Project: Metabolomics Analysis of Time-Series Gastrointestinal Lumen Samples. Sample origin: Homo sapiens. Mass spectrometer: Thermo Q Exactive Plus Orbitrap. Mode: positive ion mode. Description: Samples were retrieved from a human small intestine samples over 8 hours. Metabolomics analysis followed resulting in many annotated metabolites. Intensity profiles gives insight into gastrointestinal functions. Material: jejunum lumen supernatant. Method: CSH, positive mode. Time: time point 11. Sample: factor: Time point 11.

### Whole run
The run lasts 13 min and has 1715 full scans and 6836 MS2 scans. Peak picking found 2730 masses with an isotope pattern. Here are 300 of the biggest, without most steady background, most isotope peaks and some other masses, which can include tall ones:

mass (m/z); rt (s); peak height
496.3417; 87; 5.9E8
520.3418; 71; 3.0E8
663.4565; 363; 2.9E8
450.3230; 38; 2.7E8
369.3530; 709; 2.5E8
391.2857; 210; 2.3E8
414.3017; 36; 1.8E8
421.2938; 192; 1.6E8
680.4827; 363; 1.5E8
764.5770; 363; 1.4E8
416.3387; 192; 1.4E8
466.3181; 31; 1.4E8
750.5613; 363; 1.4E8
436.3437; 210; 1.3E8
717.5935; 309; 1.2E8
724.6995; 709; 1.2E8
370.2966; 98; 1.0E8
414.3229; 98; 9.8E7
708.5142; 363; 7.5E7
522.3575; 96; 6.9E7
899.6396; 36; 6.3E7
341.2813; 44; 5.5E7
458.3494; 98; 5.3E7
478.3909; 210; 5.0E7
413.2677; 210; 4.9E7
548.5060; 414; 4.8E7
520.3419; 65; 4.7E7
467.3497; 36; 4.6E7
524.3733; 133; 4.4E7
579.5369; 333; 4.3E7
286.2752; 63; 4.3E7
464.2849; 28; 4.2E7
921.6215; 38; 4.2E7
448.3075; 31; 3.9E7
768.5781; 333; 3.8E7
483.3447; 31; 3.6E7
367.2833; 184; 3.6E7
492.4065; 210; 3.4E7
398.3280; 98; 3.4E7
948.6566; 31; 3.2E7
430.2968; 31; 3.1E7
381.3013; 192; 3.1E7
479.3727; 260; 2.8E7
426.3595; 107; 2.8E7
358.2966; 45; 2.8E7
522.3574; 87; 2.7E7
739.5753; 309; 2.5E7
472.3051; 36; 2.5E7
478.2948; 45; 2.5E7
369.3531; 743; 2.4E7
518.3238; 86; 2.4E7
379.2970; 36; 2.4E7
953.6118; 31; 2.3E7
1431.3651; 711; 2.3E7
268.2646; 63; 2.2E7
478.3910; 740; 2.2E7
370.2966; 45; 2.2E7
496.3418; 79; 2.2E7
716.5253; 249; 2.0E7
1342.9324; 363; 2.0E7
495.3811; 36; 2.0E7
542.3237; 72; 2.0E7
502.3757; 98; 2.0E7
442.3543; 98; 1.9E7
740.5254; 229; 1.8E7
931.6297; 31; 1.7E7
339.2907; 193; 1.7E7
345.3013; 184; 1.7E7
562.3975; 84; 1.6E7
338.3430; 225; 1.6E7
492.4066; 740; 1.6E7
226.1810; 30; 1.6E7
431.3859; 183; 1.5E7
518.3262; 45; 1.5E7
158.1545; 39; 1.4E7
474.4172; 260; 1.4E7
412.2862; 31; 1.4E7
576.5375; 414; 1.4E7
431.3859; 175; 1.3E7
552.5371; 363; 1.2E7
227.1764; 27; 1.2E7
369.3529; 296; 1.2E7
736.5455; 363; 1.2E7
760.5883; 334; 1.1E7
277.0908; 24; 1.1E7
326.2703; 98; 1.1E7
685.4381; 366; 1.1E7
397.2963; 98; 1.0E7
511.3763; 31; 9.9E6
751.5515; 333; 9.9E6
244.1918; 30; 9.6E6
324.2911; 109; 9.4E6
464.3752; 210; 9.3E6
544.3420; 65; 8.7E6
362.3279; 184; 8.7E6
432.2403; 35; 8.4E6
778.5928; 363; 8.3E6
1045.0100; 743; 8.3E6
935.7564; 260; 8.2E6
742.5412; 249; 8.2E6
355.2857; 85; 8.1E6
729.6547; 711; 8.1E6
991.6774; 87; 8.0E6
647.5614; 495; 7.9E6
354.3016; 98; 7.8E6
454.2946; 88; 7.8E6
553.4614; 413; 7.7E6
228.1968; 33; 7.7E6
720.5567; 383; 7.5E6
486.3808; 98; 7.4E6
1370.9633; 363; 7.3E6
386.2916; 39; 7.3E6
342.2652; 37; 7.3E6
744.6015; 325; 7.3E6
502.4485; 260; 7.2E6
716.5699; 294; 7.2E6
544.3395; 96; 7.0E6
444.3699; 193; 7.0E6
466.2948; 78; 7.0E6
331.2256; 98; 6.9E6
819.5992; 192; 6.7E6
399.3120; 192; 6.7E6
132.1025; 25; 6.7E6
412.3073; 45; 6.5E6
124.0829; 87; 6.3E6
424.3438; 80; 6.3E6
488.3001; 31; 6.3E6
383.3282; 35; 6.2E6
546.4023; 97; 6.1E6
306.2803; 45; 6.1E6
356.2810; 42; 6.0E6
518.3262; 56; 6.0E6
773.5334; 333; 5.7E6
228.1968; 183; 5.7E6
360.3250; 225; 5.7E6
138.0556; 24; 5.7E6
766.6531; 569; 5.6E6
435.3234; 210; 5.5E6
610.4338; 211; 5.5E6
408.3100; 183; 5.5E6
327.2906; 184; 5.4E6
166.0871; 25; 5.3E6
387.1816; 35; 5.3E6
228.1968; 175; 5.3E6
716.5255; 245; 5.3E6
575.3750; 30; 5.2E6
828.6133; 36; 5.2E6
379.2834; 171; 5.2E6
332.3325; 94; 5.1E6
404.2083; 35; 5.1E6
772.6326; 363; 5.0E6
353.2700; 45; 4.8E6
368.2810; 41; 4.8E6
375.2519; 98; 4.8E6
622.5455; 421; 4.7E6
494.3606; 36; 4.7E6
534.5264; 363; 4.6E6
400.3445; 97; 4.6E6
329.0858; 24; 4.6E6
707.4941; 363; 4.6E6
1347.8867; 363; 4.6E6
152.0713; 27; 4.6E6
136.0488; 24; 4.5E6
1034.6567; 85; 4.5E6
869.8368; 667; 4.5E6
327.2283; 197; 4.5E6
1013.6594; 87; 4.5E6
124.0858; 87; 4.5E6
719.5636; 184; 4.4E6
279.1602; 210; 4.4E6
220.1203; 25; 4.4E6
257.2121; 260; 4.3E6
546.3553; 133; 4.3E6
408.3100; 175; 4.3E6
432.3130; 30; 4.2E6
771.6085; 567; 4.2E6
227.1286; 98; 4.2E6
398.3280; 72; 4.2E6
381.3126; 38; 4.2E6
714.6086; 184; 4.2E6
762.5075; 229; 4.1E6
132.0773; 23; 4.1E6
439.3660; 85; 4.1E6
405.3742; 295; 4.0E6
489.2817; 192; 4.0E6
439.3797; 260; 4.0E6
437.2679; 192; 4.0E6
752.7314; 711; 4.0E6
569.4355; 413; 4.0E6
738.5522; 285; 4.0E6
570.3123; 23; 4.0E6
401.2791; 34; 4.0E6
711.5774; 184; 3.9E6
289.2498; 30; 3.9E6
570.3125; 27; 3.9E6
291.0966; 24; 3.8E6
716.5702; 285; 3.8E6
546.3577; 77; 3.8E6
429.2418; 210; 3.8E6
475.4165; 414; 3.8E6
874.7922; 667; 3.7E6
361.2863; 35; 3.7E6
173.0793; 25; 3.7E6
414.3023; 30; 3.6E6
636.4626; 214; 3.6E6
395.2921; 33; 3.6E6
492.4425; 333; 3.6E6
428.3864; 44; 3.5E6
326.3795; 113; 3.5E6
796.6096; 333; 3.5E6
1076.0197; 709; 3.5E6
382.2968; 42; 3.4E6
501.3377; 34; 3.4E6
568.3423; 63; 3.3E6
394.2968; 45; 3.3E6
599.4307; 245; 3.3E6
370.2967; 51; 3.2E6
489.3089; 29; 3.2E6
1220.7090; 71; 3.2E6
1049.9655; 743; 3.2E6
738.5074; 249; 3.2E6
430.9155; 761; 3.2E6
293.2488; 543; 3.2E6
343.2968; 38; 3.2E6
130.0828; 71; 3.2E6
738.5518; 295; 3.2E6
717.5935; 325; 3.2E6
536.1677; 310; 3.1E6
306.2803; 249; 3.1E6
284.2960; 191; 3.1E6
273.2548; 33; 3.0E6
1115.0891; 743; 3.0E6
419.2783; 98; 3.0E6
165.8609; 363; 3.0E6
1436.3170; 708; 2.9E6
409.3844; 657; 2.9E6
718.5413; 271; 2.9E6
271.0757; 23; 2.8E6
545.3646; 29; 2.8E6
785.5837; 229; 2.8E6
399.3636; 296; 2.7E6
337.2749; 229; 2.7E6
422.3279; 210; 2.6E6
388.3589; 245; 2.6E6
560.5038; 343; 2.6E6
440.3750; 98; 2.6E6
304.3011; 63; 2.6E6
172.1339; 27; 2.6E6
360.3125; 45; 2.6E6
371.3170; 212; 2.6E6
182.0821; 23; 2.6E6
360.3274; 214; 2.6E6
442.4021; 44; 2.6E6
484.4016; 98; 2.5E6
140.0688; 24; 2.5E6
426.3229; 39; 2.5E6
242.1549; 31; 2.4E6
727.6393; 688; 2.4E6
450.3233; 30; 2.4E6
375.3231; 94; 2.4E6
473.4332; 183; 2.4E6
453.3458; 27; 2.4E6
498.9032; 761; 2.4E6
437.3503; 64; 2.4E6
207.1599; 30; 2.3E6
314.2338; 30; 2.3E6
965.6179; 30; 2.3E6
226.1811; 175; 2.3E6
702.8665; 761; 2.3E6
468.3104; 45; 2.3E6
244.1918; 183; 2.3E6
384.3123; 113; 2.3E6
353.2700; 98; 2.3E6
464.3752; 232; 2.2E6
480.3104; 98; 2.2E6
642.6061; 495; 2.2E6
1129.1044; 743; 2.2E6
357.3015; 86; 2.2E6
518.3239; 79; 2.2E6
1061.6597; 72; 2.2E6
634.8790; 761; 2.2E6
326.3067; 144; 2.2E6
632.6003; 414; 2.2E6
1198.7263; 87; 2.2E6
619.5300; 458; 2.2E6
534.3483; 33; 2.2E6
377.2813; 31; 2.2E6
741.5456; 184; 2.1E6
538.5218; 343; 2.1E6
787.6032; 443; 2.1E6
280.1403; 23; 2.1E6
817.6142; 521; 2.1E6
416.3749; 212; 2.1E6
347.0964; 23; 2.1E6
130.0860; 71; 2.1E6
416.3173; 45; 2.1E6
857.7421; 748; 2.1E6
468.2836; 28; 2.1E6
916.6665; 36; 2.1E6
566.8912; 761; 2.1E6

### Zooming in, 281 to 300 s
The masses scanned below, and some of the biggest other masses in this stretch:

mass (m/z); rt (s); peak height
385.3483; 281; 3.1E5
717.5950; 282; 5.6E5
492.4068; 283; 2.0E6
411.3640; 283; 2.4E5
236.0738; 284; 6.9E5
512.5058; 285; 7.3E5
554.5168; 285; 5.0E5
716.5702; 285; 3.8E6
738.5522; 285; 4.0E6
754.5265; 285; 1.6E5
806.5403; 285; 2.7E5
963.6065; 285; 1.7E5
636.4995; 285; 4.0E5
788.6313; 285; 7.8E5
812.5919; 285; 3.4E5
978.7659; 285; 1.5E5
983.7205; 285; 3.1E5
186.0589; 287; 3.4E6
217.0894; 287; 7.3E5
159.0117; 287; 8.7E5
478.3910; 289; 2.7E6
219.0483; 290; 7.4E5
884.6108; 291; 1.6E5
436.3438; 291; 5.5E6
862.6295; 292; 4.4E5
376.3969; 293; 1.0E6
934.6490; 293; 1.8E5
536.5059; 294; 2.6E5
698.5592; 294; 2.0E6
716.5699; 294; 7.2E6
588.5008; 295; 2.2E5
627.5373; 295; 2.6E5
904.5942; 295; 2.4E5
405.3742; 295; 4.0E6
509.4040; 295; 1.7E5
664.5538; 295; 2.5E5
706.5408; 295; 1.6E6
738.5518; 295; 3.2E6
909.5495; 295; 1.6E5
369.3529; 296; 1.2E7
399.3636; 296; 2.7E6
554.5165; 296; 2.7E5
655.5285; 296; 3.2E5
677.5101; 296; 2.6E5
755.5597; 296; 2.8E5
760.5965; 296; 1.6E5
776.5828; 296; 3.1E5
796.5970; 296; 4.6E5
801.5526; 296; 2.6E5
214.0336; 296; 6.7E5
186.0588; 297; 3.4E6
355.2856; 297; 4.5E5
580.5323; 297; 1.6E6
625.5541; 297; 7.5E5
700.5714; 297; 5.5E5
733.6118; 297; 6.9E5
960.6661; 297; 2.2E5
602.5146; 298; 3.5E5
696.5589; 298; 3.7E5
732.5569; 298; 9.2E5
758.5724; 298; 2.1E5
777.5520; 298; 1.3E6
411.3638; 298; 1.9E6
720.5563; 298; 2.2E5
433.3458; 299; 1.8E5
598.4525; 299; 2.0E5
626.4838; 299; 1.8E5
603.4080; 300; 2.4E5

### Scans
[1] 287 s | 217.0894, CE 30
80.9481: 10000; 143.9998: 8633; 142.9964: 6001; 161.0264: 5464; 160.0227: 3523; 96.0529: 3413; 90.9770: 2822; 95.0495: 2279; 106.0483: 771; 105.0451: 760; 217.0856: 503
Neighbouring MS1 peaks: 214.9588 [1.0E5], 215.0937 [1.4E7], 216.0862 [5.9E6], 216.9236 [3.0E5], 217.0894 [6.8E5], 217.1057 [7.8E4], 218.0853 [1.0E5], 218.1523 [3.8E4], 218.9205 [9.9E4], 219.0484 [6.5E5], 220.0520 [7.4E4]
Neutral losses: C4H8 to 161.0264. By mass alone: 95.0495 C6H7O+.

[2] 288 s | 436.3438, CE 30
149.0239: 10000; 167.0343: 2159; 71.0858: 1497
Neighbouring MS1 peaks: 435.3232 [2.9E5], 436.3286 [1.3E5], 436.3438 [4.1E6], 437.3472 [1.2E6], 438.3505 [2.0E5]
Likely formula C26H42O4 ([M+NH4]+, ion C26H46NO4+). Class: Benzene and substituted derivatives.
Possible structures for C26H42O4 [M+NH4]+ (probability):
  Dinonyl phthalate, CCCCCCCCCOC(=O)c1ccccc1C(=O)OCCCCCCCCC (11%)
  Octyl decyl phthalate, CCCCCCCCCCOC(=O)c1ccccc1C(=O)OCCCCCCCC (5%)
  1-O-heptyl 2-O-undecyl benzene-1,2-dicarboxylate, CCCCCCCCCCCOC(=O)c1ccccc1C(=O)OCCCCCCC (4%)
  bis(2-ethylheptyl) benzene-1,2-dicarboxylate, CCCCCC(CC)COC(=O)c1ccccc1C(=O)OCC(CC)CCCCC (3%)
  other (77%)
Fragment ions:
  m/z 71.0858 C5H11+
  m/z 149.0239 C8H5O3+
  m/z 167.0343 C8H7O4+

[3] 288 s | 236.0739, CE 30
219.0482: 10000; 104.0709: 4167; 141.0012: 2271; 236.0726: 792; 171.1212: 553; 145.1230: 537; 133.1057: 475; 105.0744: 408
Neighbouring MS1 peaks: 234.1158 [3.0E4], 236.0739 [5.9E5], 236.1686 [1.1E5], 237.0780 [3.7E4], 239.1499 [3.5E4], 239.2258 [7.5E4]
Neutral losses: NH3 to 219.0482. By mass alone: 104.0709 C4H10NO2+.

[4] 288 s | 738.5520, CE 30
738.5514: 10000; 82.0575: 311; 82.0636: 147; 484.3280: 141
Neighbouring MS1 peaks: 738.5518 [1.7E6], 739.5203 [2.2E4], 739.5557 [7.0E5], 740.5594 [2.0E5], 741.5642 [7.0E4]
Ion formula C40H77NNaO9+; adduct and structure open. Another ion of the same compound would help confirm this.

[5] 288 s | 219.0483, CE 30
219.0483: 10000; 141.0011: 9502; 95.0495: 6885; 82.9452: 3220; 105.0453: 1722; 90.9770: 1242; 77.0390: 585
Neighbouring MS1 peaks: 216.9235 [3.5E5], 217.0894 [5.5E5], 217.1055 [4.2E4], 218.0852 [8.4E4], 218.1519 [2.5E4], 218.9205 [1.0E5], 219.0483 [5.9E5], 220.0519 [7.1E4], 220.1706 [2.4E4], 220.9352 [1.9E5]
Likely Diphenylsulfone, O=S(=O)(c1ccccc1)c1ccccc1 (C12H10O2S, [M+H]+). Class: Benzene and substituted derivatives.
Possible structures for C12H10O2S [M+H]+ (probability):
  Diphenylsulfone, O=S(=O)(c1ccccc1)c1ccccc1 (87%)
  other (13%)
Fragment ions:
  m/z 77.0390 C6H5+ phenyl
  m/z 95.0495 C6H7O+
  m/z 141.0011 C6H5O2S+ (piece *S(=O)(=O)c1ccccc1)
  m/z 219.0483 C12H11O2S+ (precursor)

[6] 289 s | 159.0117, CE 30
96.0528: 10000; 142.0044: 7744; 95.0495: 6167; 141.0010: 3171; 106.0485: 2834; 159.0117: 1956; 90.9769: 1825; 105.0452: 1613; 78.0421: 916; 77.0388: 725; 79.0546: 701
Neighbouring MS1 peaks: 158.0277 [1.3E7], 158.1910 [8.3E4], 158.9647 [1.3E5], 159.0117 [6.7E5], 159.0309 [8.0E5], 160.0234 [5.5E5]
Ion formula C6H7O3S+; adduct and structure open. Some main peaks are unassigned, so the spectrum may be mixed. The spectrum may be mixed.

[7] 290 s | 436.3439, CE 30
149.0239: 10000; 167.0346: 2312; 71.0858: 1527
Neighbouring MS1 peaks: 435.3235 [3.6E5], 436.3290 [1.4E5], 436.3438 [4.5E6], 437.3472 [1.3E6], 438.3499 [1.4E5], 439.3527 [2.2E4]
Likely formula C26H42O4 ([M+NH4]+, ion C26H46NO4+). Class: Benzene and substituted derivatives.
Possible structures for C26H42O4 [M+NH4]+ (probability):
  Dinonyl phthalate, CCCCCCCCCOC(=O)c1ccccc1C(=O)OCCCCCCCCC (11%)
  Octyl decyl phthalate, CCCCCCCCCCOC(=O)c1ccccc1C(=O)OCCCCCCCC (5%)
  1-O-heptyl 2-O-undecyl benzene-1,2-dicarboxylate, CCCCCCCCCCCOC(=O)c1ccccc1C(=O)OCCCCCCC (4%)
  bis(2-ethylheptyl) benzene-1,2-dicarboxylate, CCCCCC(CC)COC(=O)c1ccccc1C(=O)OCC(CC)CCCCC (3%)
  other (77%)
Fragment ions:
  m/z 71.0858 C5H11+
  m/z 149.0239 C8H5O3+
  m/z 167.0346 C8H7O4+

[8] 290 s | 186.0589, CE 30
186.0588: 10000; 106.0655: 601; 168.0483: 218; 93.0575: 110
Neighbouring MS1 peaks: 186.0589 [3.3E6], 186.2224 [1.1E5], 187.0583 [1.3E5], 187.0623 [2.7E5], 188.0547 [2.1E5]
Tentative composition C8H12NO2S+. The call may need more than this one scan.
Fragment ions:
  m/z 93.0575 C6H7N+•
  m/z 106.0655 C7H8N+ loss of CH4O2S
  m/z 168.0483 C8H10NOS+ loss of H2O
  m/z 186.0588 C8H12NO2S+ (precursor)

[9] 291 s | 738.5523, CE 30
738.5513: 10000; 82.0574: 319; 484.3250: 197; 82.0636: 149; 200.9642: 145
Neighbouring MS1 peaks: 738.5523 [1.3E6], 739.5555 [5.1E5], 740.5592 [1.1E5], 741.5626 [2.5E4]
Ion formula C40H77NNaO9+; adduct and structure open. Another ion of the same compound would help confirm this.
Fragment ions:
  m/z 82.0636 C3H9NNa+
  m/z 200.9642 C4H2NaO8+
  m/z 484.3250 C24H47NNaO7+
  m/z 738.5513 C40H77NNaO9+ (precursor)

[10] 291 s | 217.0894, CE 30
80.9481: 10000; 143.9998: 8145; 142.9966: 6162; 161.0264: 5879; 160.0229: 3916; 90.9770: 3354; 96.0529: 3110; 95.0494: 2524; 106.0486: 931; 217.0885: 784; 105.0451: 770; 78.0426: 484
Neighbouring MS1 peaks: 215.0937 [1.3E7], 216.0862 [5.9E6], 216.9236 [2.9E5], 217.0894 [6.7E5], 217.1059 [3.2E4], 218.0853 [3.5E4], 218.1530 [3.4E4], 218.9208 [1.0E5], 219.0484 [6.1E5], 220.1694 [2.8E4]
Neutral losses: C4H8 to 161.0264. By mass alone: 95.0494 C6H7O+.

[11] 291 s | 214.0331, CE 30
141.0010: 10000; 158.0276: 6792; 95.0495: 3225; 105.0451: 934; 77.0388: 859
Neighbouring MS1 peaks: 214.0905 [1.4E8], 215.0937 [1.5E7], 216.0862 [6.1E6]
No confident match or formula. The spectrum may be mixed.

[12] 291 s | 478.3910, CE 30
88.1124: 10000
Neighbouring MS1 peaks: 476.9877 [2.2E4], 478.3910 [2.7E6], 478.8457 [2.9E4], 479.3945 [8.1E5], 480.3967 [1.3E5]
Tentative composition C29H52NO4+.
Fragment ions:
  m/z 88.1124 C5H14N+

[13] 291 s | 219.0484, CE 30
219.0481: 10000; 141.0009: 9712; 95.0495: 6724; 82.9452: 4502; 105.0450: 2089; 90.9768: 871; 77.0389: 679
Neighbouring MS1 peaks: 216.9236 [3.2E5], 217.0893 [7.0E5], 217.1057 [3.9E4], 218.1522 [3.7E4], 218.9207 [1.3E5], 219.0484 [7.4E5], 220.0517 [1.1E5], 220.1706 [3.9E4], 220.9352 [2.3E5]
Likely Diphenylsulfone, O=S(=O)(c1ccccc1)c1ccccc1 (C12H10O2S, [M+H]+). Class: Benzene and substituted derivatives.
Possible structures for C12H10O2S [M+H]+ (probability):
  Diphenylsulfone, O=S(=O)(c1ccccc1)c1ccccc1 (87%)
  other (13%)
Fragment ions:
  m/z 77.0389 C6H5+ phenyl
  m/z 95.0495 C6H7O+
  m/z 141.0009 C6H5O2S+ (piece *S(=O)(=O)c1ccccc1)
  m/z 219.0481 C12H11O2S+ (precursor)

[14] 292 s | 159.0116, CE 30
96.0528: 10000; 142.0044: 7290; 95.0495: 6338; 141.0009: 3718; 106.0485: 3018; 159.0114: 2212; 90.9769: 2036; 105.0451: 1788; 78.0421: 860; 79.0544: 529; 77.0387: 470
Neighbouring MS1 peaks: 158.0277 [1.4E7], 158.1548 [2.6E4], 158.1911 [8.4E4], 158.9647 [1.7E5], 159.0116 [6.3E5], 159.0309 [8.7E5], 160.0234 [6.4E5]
Ion formula C6H7O3S+; adduct and structure open. Some main peaks are unassigned, so the spectrum may be mixed. The spectrum may be mixed.

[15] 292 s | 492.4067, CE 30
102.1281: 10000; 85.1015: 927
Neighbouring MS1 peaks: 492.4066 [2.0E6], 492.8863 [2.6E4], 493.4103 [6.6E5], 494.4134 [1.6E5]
Tentative composition C30H54NO4+.
Fragment ions:
  m/z 85.1015 C6H13+

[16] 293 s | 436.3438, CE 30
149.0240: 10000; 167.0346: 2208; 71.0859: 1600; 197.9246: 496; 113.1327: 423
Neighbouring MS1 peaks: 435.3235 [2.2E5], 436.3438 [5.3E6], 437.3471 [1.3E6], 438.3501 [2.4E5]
Likely formula C26H42O4 ([M+NH4]+, ion C26H46NO4+). Class: Benzene and substituted derivatives.
Possible structures for C26H42O4 [M+NH4]+ (probability):
  Dinonyl phthalate, CCCCCCCCCOC(=O)c1ccccc1C(=O)OCCCCCCCCC (11%)
  Octyl decyl phthalate, CCCCCCCCCCOC(=O)c1ccccc1C(=O)OCCCCCCCC (5%)
  1-O-heptyl 2-O-undecyl benzene-1,2-dicarboxylate, CCCCCCCCCCCOC(=O)c1ccccc1C(=O)OCCCCCCC (4%)
  bis(2-ethylheptyl) benzene-1,2-dicarboxylate, CCCCCC(CC)COC(=O)c1ccccc1C(=O)OCC(CC)CCCCC (3%)
  other (77%)
Fragment ions:
  m/z 71.0859 C5H11+
  m/z 113.1327 C8H17+
  m/z 149.0240 C8H5O3+
  m/z 167.0346 C8H7O4+

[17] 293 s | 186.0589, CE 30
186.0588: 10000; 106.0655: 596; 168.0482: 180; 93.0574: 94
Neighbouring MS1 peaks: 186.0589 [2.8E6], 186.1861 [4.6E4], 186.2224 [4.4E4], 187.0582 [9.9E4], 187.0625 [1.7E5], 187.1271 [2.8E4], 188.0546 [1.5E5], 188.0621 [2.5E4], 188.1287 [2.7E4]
Tentative composition C8H12NO2S+. The call may need more than this one scan.
Fragment ions:
  m/z 93.0574 C6H7N+•
  m/z 106.0655 C7H8N+ loss of CH4O2S
  m/z 168.0482 C8H10NOS+ loss of H2O
  m/z 186.0588 C8H12NO2S+ (precursor)

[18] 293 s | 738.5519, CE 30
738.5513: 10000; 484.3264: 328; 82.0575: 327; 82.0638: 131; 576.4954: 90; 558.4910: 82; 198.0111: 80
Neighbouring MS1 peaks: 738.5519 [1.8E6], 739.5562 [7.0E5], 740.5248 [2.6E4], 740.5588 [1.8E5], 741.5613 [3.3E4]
Probably HexCer 34:1;O3, C40H77NO9, as [M+Na]+.

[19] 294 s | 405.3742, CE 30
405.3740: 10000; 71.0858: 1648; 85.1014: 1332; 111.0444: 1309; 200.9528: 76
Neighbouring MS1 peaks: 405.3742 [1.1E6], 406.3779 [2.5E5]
Ion formula C27H49O2+; adduct and structure open.
Fragment ions:
  m/z 71.0858 C5H11+
  m/z 85.1014 C6H13+
  m/z 111.0444 C6H7O2+
  m/z 405.3740 C27H49O2+ (precursor)

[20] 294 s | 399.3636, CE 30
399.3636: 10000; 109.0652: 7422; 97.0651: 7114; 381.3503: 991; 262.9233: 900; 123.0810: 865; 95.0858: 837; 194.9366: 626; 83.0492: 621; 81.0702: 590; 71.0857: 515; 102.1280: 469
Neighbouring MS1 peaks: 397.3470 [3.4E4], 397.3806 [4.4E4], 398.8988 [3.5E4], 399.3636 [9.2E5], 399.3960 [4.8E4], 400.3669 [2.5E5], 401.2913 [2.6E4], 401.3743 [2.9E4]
[M+H]+ of C28H46O; best candidate, uncertain: campest-4-en-3-one, CC(C)C(C)CCC(C)C1CCC2C3CCC4=CC(=O)CCC4(C)C3CCC12C. Class: Steroids and steroid derivatives.
Possible structures for C28H46O [M+H]+ (probability):
  campest-4-en-3-one, CC(C)C(C)CCC(C)C1CCC2C3CCC4=CC(=O)CCC4(C)C3CCC12C (68%)
  CCC(C)CCCC(C)C1CCC2C3CCC4=CC(=O)CCC4(C)C3CCC12C (3%)
  other (29%)
Fragment ions:
  m/z 71.0857 C5H11+
  m/z 81.0702 C6H9+
  m/z 83.0492 C5H7O+
  m/z 95.0858 C7H11+
  m/z 97.0651 C6H9O+
  m/z 109.0652 C7H9O+
  m/z 123.0810 C8H11O+
  m/z 399.3636 C28H47O+ (precursor)

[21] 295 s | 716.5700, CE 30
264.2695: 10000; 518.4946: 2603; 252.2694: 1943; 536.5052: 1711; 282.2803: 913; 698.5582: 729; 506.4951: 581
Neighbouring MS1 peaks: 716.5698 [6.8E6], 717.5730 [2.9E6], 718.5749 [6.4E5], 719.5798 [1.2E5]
Appears at about the same time as scan 18, and the two masses fit one molecule, C40H77NO9, as [M+Na]+ there and [M+H]+ here. [M+H]+ of HexCer 34:1;O3, C40H77NO9; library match, given at the level the spectrum supports. Belongs to hexosylceramide.
Fragment ions:
  m/z 252.2694 C17H34N+
  m/z 264.2695 C18H34N+
  m/z 282.2803 C18H36NO+
  m/z 506.4951 C33H64NO2+
  m/z 536.5052 C34H66NO3+
  m/z 698.5582 C40H76NO8+ loss of H2O

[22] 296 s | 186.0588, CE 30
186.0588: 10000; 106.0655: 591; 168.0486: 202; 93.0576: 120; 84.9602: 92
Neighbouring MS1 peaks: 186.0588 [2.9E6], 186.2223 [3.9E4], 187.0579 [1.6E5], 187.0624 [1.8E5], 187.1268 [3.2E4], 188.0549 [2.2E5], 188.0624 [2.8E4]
Tentative composition C8H12NO2S+.
Fragment ions:
  m/z 93.0576 C6H7N+•
  m/z 106.0655 C7H8N+ loss of CH4O2S
  m/z 168.0486 C8H10NOS+ loss of H2O
  m/z 186.0588 C8H12NO2S+ (precursor)

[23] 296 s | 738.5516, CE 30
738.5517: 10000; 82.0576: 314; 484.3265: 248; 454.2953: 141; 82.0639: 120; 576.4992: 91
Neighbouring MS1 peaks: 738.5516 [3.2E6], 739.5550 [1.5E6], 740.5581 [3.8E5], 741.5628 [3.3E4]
Ion formula C40H77NNaO9+; adduct and structure open. Class: Sphingolipids. Another ion of the same compound would help confirm this.
Fragment ions:
  m/z 82.0639 C3H9NNa+
  m/z 484.3265 C24H47NNaO7+
  m/z 576.4992 C34H67NNaO4+
  m/z 738.5517 C40H77NNaO9+ (precursor)

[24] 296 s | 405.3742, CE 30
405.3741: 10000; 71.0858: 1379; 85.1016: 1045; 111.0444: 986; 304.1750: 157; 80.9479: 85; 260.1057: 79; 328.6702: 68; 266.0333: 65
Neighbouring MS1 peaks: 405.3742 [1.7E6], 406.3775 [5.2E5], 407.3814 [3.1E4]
Tentatively 5-henicosylbenzene-1,3-diol, CCCCCCCCCCCCCCCCCCCCCc1cc(O)cc(O)c1 or a related isomer (C27H48O2, [M+H]+).
Possible structures for C27H48O2 [M+H]+ (probability):
  5-henicosylbenzene-1,3-diol, CCCCCCCCCCCCCCCCCCCCCc1cc(O)cc(O)c1 (33%)
  4-henicosoxyphenol, CCCCCCCCCCCCCCCCCCCCCOc1ccc(O)cc1 (5%)
  2-henicosylbenzene-1,3-diol, CCCCCCCCCCCCCCCCCCCCCc1c(O)cccc1O (5%)
  other (57%)
Fragment ions:
  m/z 71.0858 C5H11+
  m/z 85.1016 C6H13+
  m/z 111.0444 C6H7O2+
  m/z 405.3741 C27H49O2+ (precursor)

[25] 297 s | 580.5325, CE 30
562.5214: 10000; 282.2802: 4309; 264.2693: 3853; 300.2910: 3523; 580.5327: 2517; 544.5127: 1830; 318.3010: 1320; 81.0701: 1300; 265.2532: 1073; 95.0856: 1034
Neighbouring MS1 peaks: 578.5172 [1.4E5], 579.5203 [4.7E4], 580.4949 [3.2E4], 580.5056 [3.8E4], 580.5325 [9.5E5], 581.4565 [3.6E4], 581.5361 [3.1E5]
A weak lead: Cer 36:2;O3, C36H69NO4, [M+H]+.
Fragment ions:
  m/z 81.0701 C6H9+
  m/z 95.0856 C7H11+
  m/z 264.2693 C18H34N+
  m/z 265.2532 C18H33O+
  m/z 282.2802 C18H36NO+
  m/z 300.2910 C18H38NO2+
  m/z 318.3010 C18H40NO3+
  m/z 562.5214 C36H68NO3+ loss of H2O
  m/z 580.5327 C36H70NO4+ (precursor)

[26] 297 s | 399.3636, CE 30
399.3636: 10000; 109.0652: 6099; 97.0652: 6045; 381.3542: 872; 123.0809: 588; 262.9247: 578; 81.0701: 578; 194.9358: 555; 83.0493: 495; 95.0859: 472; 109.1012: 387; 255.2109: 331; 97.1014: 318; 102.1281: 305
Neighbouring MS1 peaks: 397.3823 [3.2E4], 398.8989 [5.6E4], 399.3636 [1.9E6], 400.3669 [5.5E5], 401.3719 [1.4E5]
[M+H]+ of C28H46O; best candidate, uncertain: campest-4-en-3-one, CC(C)C(C)CCC(C)C1CCC2C3CCC4=CC(=O)CCC4(C)C3CCC12C. Class: Steroids and steroid derivatives.
Possible structures for C28H46O [M+H]+ (probability):
  campest-4-en-3-one, CC(C)C(C)CCC(C)C1CCC2C3CCC4=CC(=O)CCC4(C)C3CCC12C (69%)
  CCC(C)CCCC(C)C1CCC2C3CCC4=CC(=O)CCC4(C)C3CCC12C (3%)
  other (28%)
Fragment ions:
  m/z 81.0701 C6H9+
  m/z 83.0493 C5H7O+
  m/z 95.0859 C7H11+
  m/z 97.0652 C6H9O+
  m/z 97.1014 C7H13+
  m/z 109.0652 C7H9O+
  m/z 109.1012 C8H13+
  m/z 123.0809 C8H11O+
  m/z 255.2109 C19H27+
  m/z 399.3636 C28H47O+ (precursor)

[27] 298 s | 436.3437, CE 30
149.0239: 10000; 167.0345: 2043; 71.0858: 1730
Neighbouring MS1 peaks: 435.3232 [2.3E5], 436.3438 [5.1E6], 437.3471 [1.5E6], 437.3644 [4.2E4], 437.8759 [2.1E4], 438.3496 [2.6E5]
Likely formula C26H42O4 ([M+NH4]+, ion C26H46NO4+). Class: Benzene and substituted derivatives.
Possible structures for C26H42O4 [M+NH4]+ (probability):
  Dinonyl phthalate, CCCCCCCCCOC(=O)c1ccccc1C(=O)OCCCCCCCCC (11%)
  Octyl decyl phthalate, CCCCCCCCCCOC(=O)c1ccccc1C(=O)OCCCCCCCC (5%)
  1-O-heptyl 2-O-undecyl benzene-1,2-dicarboxylate, CCCCCCCCCCCOC(=O)c1ccccc1C(=O)OCCCCCCC (4%)
  bis(2-ethylheptyl) benzene-1,2-dicarboxylate, CCCCCC(CC)COC(=O)c1ccccc1C(=O)OCC(CC)CCCCC (3%)
  other (77%)
Fragment ions:
  m/z 71.0858 C5H11+
  m/z 149.0239 C8H5O3+
  m/z 167.0345 C8H7O4+

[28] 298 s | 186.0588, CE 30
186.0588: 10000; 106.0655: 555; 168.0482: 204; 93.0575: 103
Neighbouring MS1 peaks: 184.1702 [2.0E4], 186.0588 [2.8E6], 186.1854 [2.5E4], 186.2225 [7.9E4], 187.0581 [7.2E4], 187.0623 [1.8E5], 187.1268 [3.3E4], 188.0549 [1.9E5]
Tentative composition C8H12NO2S+. The call may need more than this one scan.
Fragment ions:
  m/z 93.0575 C6H7N+•
  m/z 106.0655 C7H8N+ loss of CH4O2S
  m/z 168.0482 C8H10NOS+ loss of H2O
  m/z 186.0588 C8H12NO2S+ (precursor)

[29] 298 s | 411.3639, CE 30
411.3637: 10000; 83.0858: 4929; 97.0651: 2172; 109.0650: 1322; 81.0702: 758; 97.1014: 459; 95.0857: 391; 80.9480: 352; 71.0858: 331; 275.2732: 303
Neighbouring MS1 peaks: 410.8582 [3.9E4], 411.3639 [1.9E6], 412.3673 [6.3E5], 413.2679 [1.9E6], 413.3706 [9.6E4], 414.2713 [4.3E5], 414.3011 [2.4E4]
Ion formula C29H47O+; adduct and structure open. Class: Steroids and steroid derivatives.
Fragment ions:
  m/z 71.0858 C5H11+
  m/z 81.0702 C6H9+
  m/z 83.0858 C6H11+
  m/z 95.0857 C7H11+
  m/z 97.0651 C6H9O+
  m/z 97.1014 C7H13+
  m/z 109.0650 C7H9O+
  m/z 411.3637 C29H47O+ (precursor)

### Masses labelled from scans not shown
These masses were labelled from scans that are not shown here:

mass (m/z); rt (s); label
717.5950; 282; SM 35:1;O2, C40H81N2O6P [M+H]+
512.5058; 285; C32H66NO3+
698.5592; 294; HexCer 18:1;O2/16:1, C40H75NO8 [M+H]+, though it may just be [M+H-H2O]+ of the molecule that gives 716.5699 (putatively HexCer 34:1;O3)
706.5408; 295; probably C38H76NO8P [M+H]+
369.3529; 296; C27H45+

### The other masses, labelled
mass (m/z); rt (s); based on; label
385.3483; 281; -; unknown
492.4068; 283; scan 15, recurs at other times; tentatively C30H54NO4+ (perhaps background, or a peak's tail)
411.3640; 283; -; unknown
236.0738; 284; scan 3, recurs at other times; unknown (perhaps background, or a peak's tail)
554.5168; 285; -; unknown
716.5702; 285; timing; probably [M+H]+ of the molecule that gives 738.5522 (C40H77NO9)
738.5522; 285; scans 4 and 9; probably C40H77NNaO9+, which with 716.5702 and 754.5265 fits [M+Na]+ of C40H77NO9
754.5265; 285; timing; probably [M+K]+ of the molecule that gives 738.5522 (C40H77NO9)
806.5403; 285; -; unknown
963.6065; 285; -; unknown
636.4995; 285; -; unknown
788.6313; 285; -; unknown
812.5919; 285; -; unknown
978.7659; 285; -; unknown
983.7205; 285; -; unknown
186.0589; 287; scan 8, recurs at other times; tentatively C8H12NO2S+ (perhaps background, or a peak's tail)
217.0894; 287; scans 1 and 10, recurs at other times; unknown (perhaps background, or a peak's tail)
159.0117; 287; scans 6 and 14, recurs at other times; probably C6H7O3S+ (the spectrum may be mixed) (perhaps background, or a peak's tail)
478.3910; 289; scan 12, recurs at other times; tentatively C29H52NO4+ (perhaps background, or a peak's tail)
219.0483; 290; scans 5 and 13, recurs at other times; likely Diphenylsulfone, C12H10O2S [M+H]+, usually a lab contaminant (perhaps background, or a peak's tail)
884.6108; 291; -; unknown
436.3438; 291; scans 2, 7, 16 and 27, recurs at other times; probably C26H42O4 [M+NH4]+ (perhaps background, or a peak's tail)
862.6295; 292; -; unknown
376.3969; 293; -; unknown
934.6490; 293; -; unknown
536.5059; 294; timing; probably an in-source fragment of the molecule that gives 716.5699 (putatively HexCer 34:1;O3)
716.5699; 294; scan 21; putatively HexCer 34:1;O3, C40H77NO9 [M+H]+
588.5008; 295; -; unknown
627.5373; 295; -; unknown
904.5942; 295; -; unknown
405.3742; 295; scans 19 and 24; tentatively 5-henicosylbenzene-1,3-diol or an isomer, C27H48O2 [M+H]+
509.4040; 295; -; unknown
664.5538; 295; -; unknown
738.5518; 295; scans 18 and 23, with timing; probably [M+Na]+ of the molecule that gives 716.5699 (putatively HexCer 34:1;O3)
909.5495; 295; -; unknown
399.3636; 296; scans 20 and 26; tentatively campest-4-en-3-one, C28H46O [M+H]+
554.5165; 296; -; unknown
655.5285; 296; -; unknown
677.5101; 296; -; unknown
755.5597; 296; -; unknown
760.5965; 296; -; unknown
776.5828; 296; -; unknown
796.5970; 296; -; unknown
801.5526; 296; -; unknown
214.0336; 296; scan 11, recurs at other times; unknown (perhaps background, or a peak's tail)
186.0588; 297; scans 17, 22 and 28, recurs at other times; tentatively C8H12NO2S+ (perhaps background, or a peak's tail)
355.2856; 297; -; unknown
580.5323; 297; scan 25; tentatively Cer 36:2;O3, C36H69NO4 [M+H]+
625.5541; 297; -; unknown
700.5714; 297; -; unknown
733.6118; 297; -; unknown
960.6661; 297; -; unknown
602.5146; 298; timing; probably [M+Na]+ of the molecule that gives 580.5323 (tentatively Cer 36:2;O3)
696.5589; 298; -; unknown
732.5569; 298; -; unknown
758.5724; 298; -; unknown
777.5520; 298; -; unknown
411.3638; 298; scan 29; C29H47O+
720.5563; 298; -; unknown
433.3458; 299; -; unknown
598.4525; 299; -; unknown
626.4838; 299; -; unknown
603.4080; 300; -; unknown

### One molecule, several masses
- At 285 s, 3 masses probably come from one molecule, C40H77NO9: 738.5522 [M+Na]+, 716.5702 [M+H]+ and 754.5265 [M+K]+.
- At 294 s, 3 masses probably come from one molecule, putatively HexCer 34:1;O3 (C40H77NO9): 716.5699 [M+H]+, 738.5518 [M+Na]+ and 536.5059 fragment.
- At 297 s, 2 masses probably come from one molecule, tentatively Cer 36:2;O3 (C36H69NO4): 580.5323 [M+H]+ and 602.5146 [M+Na]+.